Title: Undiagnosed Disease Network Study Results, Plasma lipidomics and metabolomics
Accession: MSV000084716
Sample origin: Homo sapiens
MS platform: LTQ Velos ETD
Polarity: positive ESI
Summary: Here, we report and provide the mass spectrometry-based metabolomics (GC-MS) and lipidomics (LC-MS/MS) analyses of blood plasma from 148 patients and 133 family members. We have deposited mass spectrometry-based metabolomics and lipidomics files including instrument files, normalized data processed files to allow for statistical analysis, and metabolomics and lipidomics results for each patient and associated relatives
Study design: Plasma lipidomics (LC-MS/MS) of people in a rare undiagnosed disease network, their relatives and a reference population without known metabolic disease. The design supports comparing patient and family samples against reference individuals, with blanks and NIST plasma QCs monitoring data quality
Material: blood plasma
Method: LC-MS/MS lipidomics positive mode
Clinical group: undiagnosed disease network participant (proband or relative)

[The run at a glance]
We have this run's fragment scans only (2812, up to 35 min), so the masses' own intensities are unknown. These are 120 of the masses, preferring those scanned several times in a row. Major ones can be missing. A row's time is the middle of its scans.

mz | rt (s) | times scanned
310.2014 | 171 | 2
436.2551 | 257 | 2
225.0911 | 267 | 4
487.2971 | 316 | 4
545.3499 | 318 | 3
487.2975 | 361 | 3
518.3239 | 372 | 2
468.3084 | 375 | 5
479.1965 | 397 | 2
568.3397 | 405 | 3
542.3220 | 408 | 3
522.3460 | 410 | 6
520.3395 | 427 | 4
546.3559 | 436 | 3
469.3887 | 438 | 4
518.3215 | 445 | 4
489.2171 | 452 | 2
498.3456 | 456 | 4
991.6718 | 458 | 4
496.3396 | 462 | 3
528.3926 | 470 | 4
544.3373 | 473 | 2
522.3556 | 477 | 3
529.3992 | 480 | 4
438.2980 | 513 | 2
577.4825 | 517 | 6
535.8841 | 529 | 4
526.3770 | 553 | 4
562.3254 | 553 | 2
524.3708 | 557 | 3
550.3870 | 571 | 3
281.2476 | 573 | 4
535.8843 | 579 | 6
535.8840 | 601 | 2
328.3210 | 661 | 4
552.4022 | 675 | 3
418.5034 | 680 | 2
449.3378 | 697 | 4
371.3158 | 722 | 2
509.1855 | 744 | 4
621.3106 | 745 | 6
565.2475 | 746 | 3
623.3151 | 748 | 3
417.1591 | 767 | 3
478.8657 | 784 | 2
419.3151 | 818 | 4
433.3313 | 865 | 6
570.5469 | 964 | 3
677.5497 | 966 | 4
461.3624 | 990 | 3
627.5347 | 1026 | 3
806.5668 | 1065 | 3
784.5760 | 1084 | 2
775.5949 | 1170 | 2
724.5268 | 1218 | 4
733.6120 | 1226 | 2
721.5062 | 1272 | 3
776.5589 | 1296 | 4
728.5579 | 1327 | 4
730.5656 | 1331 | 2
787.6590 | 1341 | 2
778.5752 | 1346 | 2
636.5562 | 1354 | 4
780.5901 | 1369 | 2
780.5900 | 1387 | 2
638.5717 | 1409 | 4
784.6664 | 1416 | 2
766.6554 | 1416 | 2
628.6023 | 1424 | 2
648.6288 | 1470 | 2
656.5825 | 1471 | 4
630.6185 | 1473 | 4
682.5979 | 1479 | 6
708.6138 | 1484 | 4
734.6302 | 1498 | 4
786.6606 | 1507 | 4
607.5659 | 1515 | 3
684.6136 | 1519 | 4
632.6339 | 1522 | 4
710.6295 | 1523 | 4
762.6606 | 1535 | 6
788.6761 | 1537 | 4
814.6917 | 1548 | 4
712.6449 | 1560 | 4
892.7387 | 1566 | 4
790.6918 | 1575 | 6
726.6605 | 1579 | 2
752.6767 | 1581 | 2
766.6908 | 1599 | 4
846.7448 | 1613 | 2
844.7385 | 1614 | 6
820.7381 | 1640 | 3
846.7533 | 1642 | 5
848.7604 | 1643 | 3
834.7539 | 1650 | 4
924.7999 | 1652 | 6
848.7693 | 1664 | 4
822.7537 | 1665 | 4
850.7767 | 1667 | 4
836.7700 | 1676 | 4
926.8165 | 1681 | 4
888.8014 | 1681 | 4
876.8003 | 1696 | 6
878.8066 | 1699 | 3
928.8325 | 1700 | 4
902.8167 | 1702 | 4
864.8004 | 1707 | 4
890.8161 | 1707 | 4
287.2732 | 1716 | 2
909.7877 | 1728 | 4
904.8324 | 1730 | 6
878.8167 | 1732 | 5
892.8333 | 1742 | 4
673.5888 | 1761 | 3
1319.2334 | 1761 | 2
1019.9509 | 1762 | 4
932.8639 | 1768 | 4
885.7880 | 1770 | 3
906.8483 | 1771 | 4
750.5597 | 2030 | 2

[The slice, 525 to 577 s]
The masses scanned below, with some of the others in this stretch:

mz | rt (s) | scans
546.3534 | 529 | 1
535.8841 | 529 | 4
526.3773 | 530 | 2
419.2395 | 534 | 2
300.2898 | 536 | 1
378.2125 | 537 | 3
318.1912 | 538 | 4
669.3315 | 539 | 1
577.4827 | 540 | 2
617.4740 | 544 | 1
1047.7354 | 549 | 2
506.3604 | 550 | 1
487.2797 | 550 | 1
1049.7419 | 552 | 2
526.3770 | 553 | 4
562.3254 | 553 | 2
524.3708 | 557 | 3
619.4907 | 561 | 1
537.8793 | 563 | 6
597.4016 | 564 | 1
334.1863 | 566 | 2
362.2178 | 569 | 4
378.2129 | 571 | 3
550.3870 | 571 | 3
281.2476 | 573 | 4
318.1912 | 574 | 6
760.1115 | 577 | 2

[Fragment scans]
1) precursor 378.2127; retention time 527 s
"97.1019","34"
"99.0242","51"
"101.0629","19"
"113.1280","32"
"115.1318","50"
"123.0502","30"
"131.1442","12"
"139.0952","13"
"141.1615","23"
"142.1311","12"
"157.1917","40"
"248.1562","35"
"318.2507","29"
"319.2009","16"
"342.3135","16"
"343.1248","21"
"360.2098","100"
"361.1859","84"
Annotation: Ion formula probably C17H32NO8+. A better scan would help confirm this.

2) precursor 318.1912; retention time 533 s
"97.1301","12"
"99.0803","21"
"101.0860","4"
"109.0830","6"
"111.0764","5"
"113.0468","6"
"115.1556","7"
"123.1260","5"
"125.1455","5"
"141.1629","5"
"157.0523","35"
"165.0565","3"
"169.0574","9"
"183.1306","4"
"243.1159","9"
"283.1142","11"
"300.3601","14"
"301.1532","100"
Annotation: Ion formula C15H28NO6+; adduct and structure open. A better scan would help confirm this.

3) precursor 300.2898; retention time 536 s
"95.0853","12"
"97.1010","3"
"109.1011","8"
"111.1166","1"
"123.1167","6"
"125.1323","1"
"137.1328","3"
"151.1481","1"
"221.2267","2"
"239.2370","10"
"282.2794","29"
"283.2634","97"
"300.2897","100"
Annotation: [M+H]+ of C18H37NO2; probably Palmitoylethanolamide, CCCCCCCCCCCCCCCC(=O)NCCO or a near isomer. Estimated probability 0.74.
Fragment ions:
- 300.2897 precursor
- 283.2634 C18H35O2+ (NH3 lost)
- 282.2794 C18H36NO+ (H2O lost)
- 239.2370 C16H31O+ (C2H7NO lost)
- 123.1167 C9H15+
- 109.1011 C8H13+
- 95.0853 C7H11+

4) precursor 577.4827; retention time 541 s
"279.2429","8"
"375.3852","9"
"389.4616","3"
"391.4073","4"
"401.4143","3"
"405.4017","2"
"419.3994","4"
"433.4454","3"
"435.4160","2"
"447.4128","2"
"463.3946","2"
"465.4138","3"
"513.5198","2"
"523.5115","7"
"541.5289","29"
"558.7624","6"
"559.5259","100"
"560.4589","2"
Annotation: Ion formula C36H65O5+; adduct and structure open. A better scan would help confirm this. Much of the strong signal is not assigned to this ion.

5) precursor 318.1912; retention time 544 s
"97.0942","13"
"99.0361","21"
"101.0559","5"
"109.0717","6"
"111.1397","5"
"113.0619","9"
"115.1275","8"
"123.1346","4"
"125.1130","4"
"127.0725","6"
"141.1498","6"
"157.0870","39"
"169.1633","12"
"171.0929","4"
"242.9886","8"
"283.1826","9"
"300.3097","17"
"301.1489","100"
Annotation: Ion formula C15H28NO6+; adduct and structure open. A better scan would help confirm this. Much of the strong signal is not assigned to this ion.

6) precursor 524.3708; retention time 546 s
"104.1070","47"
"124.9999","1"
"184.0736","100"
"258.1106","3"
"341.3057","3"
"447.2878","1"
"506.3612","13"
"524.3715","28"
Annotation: Fragments are those of a lysophosphatidylcholine. Mass fits LPC 18:0, C26H54NO7P, as [M+H]+.
Fragment ions:
- 524.3715 precursor
- 506.3612 C26H53NO6P+ (H2O lost)
- 184.0736 C5H15NO4P+
- 104.1070 C5H14NO+

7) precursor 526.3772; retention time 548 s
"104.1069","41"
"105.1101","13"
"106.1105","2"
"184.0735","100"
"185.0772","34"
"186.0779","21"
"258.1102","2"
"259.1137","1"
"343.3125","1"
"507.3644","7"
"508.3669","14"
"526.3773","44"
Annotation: Ion formula C26H55NO7P+; adduct and structure open. The selected precursor is its M+2 isotope peak. Estimated probability 0.97.

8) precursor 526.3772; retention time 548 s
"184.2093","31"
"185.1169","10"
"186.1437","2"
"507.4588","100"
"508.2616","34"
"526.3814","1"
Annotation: Ion formula C26H55NO7P+; adduct and structure open. The selected precursor is its M+2 isotope peak.

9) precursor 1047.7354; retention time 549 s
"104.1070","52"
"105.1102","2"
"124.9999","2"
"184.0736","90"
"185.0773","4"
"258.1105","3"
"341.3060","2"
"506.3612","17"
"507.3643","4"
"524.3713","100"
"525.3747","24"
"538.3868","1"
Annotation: Ion formula C52H109N2O14P2+; adduct and structure open. Estimated probability 0.99. Likely class: Glycerophospholipids.
Fragment ions:
- 184.0736 C5H15NO4P+
- 104.1070 C5H14NO+

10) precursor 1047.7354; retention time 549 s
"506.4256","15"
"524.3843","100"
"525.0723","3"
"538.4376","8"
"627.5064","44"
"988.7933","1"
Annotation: Ion formula C52H109N2O14P2+; adduct and structure open. A better scan would help confirm this. Much of the strong signal is not assigned to this ion.

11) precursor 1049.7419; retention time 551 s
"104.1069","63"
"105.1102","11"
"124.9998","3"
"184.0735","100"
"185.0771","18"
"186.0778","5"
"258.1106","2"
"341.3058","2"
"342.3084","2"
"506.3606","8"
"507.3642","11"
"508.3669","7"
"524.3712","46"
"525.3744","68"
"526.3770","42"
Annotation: Ion formula C52H109N2O14P2+; adduct and structure open. The selected precursor is its M+2 isotope peak. Estimated probability 0.95.

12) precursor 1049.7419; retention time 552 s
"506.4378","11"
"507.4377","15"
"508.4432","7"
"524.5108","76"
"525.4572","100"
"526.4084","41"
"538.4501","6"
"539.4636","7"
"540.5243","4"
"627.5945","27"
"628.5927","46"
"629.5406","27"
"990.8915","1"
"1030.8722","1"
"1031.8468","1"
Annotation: Ion formula C52H109N2O14P2+; adduct and structure open. The selected precursor is its M+2 isotope peak.

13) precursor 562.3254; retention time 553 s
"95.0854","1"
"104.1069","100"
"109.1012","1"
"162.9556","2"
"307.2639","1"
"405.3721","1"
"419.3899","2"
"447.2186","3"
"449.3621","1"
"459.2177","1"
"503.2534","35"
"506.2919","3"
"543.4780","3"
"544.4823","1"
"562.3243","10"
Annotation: Comes out with scan 6, and together they fit one molecule, C26H54NO7P, as [M+H]+ there and [M+K]+ here. A weak lead: LPC 18:0, C26H54NO7P, [M+K]+. Estimated probability 0.69.
Fragment ions:
- 562.3243 precursor
- 503.2534 C23H45KO7P+ (C3H9N lost)
- 104.1069 C5H14NO+

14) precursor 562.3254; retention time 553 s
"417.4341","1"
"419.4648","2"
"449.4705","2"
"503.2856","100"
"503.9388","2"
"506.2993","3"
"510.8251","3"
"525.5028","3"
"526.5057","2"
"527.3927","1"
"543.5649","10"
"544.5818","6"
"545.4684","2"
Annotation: Appears at about the same time as scan 6, and the two masses fit one molecule, C26H54NO7P, as [M+H]+ there and [M+K]+ here. That would make the ion C26H54KNO7P+.

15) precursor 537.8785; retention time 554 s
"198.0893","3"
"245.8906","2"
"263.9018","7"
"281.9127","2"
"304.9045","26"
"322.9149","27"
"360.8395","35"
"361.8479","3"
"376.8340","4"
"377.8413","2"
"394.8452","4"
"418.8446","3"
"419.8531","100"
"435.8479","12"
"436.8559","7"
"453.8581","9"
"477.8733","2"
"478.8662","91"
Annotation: Reads as inorganic or metal-containing ion. Estimated probability 0.80.

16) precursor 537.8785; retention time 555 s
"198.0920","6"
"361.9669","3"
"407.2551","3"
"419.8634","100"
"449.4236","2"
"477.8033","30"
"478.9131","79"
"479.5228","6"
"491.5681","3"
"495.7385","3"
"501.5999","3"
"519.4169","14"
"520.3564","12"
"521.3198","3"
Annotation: Reads as inorganic or metal-containing ion. A better scan would help confirm this. Estimated probability 0.77.

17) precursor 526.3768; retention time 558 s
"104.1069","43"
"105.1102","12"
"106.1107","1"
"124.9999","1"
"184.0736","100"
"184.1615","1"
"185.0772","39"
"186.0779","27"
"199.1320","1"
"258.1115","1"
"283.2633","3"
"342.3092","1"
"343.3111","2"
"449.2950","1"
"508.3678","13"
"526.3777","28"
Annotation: Ion formula C26H55NO7P+; adduct and structure open. Estimated probability 0.95. Likely class: Glycerophospholipids. The selected precursor is its M+2 isotope peak.

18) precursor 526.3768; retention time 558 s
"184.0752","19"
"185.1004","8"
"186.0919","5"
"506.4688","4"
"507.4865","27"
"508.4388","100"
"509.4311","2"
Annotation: Ion formula probably C26H55NO7P+. The selected precursor is its M+2 isotope peak.

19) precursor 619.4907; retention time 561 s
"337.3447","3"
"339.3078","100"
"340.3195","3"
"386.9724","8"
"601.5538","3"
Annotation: Ion formula probably C36H68NaO6+. A better scan would help confirm this.

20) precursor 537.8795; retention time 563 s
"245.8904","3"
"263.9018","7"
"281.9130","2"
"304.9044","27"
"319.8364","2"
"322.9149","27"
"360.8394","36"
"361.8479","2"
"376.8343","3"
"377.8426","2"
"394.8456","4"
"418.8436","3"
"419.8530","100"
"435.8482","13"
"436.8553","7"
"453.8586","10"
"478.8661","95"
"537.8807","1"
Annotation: Reads as inorganic or metal-containing ion. Estimated probability 0.80.

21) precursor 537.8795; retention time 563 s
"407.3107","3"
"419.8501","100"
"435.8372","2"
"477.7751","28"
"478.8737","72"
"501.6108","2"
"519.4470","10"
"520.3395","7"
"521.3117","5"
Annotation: Reads as inorganic or metal-containing ion. A better scan would help confirm this. Estimated probability 0.78.

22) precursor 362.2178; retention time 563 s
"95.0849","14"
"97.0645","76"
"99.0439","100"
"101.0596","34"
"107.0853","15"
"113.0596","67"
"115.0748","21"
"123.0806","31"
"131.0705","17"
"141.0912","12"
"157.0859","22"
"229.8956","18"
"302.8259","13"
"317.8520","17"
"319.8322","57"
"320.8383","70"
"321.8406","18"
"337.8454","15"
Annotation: Likely formula C17H28O7 ([M+NH4]+, ion C17H32NO7+). A better scan would help confirm this. Estimated probability 0.74.
Fragment ions:
- 157.0859 C8H13O3+
- 141.0912 C8H13O2+
- 131.0705 C6H11O3+
- 123.0806 C8H11O+
- 115.0748 C6H11O2+
- 113.0596 C6H9O2+
- 107.0853 C8H11+
- 101.0596 C5H9O2+
- 99.0439 C5H7O2+
- 97.0645 C6H9O+
- 95.0849 C7H11+

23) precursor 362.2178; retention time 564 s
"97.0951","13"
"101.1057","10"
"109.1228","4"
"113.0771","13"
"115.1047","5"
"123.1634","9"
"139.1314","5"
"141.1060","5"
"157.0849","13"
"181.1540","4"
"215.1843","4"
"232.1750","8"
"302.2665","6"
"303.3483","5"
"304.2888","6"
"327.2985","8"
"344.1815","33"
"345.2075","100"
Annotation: Ion formula probably C17H32NO7+. A better scan would help confirm this.

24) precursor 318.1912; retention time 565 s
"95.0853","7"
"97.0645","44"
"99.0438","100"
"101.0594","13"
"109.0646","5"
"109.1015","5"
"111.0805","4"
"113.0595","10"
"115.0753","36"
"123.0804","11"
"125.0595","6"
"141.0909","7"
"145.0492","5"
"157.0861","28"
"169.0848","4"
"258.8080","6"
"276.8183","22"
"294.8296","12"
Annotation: Likely formula C15H24O6 ([M+NH4]+, ion C15H28NO6+). Estimated probability 0.86.
Fragment ions:
- 157.0861 C8H13O3+
- 145.0492 C6H9O4+
- 141.0909 C8H13O2+
- 125.0595 C7H9O2+
- 123.0804 C8H11O+
- 115.0753 C6H11O2+
- 113.0595 C6H9O2+
- 111.0805 C7H11O+
- 109.1015 C8H13+
- 109.0646 C7H9O+
- 101.0594 C5H9O2+
- 99.0438 C5H7O2+
- 97.0645 C6H9O+
- 95.0853 C7H11+
Structure candidates for C15H24O6 [M+NH4]+, most likely first:
- CC=COC1C(C2COC(C)(C)O2)OC2OC(C)(C)OC21 11%
- something else 89%

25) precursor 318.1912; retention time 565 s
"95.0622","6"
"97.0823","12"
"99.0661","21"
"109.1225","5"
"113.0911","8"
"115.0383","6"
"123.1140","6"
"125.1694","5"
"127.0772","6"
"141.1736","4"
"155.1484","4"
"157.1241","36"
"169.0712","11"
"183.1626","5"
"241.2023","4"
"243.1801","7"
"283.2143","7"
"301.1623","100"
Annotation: Ion formula probably C15H28NO6+. A better scan would help confirm this.

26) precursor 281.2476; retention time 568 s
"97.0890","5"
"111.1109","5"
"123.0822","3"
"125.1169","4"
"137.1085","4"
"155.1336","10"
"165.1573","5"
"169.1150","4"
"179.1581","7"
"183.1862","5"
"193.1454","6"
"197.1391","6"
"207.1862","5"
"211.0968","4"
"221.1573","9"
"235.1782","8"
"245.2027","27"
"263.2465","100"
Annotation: Ion formula C18H33O2+; adduct and structure open. A better scan would help confirm this. Much of the strong signal is not assigned to this ion.

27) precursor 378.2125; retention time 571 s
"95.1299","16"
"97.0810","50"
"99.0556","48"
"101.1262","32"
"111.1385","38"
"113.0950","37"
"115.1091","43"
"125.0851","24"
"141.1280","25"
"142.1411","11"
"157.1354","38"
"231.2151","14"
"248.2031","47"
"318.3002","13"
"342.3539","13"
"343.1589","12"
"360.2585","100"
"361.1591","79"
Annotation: Small ions: 141.1280 C9H17O+, 99.0556 C4H7N2O+. No formula scored well. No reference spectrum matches.

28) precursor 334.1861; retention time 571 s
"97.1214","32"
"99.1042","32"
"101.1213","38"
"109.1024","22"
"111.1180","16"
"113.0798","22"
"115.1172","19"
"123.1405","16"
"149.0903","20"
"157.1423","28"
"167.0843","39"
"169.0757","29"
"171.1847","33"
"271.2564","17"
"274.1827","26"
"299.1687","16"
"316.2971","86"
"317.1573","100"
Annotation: No formula scored well. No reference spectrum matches.

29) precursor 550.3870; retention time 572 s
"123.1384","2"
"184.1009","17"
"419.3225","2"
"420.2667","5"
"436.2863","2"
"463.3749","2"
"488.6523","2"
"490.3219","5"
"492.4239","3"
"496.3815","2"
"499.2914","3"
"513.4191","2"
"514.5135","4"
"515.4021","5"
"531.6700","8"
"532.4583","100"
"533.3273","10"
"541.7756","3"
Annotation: Ion formula probably C28H57NO7P+. Much of the strong signal is not assigned to this ion.

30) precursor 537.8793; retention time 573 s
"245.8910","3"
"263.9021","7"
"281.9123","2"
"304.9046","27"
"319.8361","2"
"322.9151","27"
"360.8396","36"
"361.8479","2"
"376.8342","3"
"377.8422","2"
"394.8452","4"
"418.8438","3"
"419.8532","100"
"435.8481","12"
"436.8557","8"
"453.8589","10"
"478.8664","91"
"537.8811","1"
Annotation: Reads as inorganic or metal-containing ion. Estimated probability 0.80.

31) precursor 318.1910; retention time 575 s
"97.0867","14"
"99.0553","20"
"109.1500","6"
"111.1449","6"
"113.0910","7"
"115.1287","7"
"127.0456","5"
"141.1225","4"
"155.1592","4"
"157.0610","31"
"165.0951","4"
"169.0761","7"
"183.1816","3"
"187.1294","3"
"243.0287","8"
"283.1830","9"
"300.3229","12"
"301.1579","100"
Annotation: Ion formula probably C15H28NO6+. A better scan would help confirm this. Much of the strong signal is not assigned to this ion.

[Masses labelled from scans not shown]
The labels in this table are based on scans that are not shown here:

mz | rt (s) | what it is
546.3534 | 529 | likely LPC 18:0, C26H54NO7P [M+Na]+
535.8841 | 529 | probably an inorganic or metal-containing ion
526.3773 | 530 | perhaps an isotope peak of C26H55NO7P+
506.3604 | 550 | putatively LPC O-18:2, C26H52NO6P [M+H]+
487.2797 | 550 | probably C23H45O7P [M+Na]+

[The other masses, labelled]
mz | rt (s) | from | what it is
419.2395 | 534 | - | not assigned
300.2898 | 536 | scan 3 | likely Palmitoylethanolamide or an isomer, C18H37NO2 [M+H]+
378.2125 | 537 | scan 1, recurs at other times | tentatively C17H32NO8+ (perhaps background, or a peak's tail)
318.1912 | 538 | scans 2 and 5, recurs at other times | probably C15H28NO6+ (perhaps background, or a peak's tail)
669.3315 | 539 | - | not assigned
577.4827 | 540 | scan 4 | probably C36H65O5+ (the spectrum may be mixed)
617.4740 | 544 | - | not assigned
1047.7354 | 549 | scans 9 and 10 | C52H109N2O14P2+
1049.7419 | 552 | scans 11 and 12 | perhaps an isotope peak of C52H109N2O14P2+
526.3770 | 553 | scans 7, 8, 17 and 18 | perhaps an isotope peak of C26H55NO7P+
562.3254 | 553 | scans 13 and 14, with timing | probably [M+K]+ of the molecule that gives 524.3708 (LPC 18:0)
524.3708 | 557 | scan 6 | LPC 18:0, C26H54NO7P [M+H]+
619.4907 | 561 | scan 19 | tentatively C36H68NaO6+
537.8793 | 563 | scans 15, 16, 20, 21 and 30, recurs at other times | probably an inorganic or metal-containing ion (perhaps background, or a peak's tail)
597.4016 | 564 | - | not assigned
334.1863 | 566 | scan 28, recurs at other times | not assigned (perhaps background, or a peak's tail)
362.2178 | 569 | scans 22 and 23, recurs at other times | probably C17H28O7 [M+NH4]+ (perhaps background, or a peak's tail)
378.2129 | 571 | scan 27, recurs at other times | not assigned (perhaps background, or a peak's tail)
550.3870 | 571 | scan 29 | tentatively C28H57NO7P+ (the spectrum may be mixed)
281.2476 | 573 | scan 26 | probably C18H33O2+ (the spectrum may be mixed)
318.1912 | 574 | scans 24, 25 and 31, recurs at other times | probably C15H24O6 [M+NH4]+ (perhaps background, or a peak's tail)
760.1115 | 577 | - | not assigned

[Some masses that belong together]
- At 557 s, 2 masses probably come from one molecule, LPC 18:0 (C26H54NO7P): 524.3708 [M+H]+ and 562.3254 [M+K]+.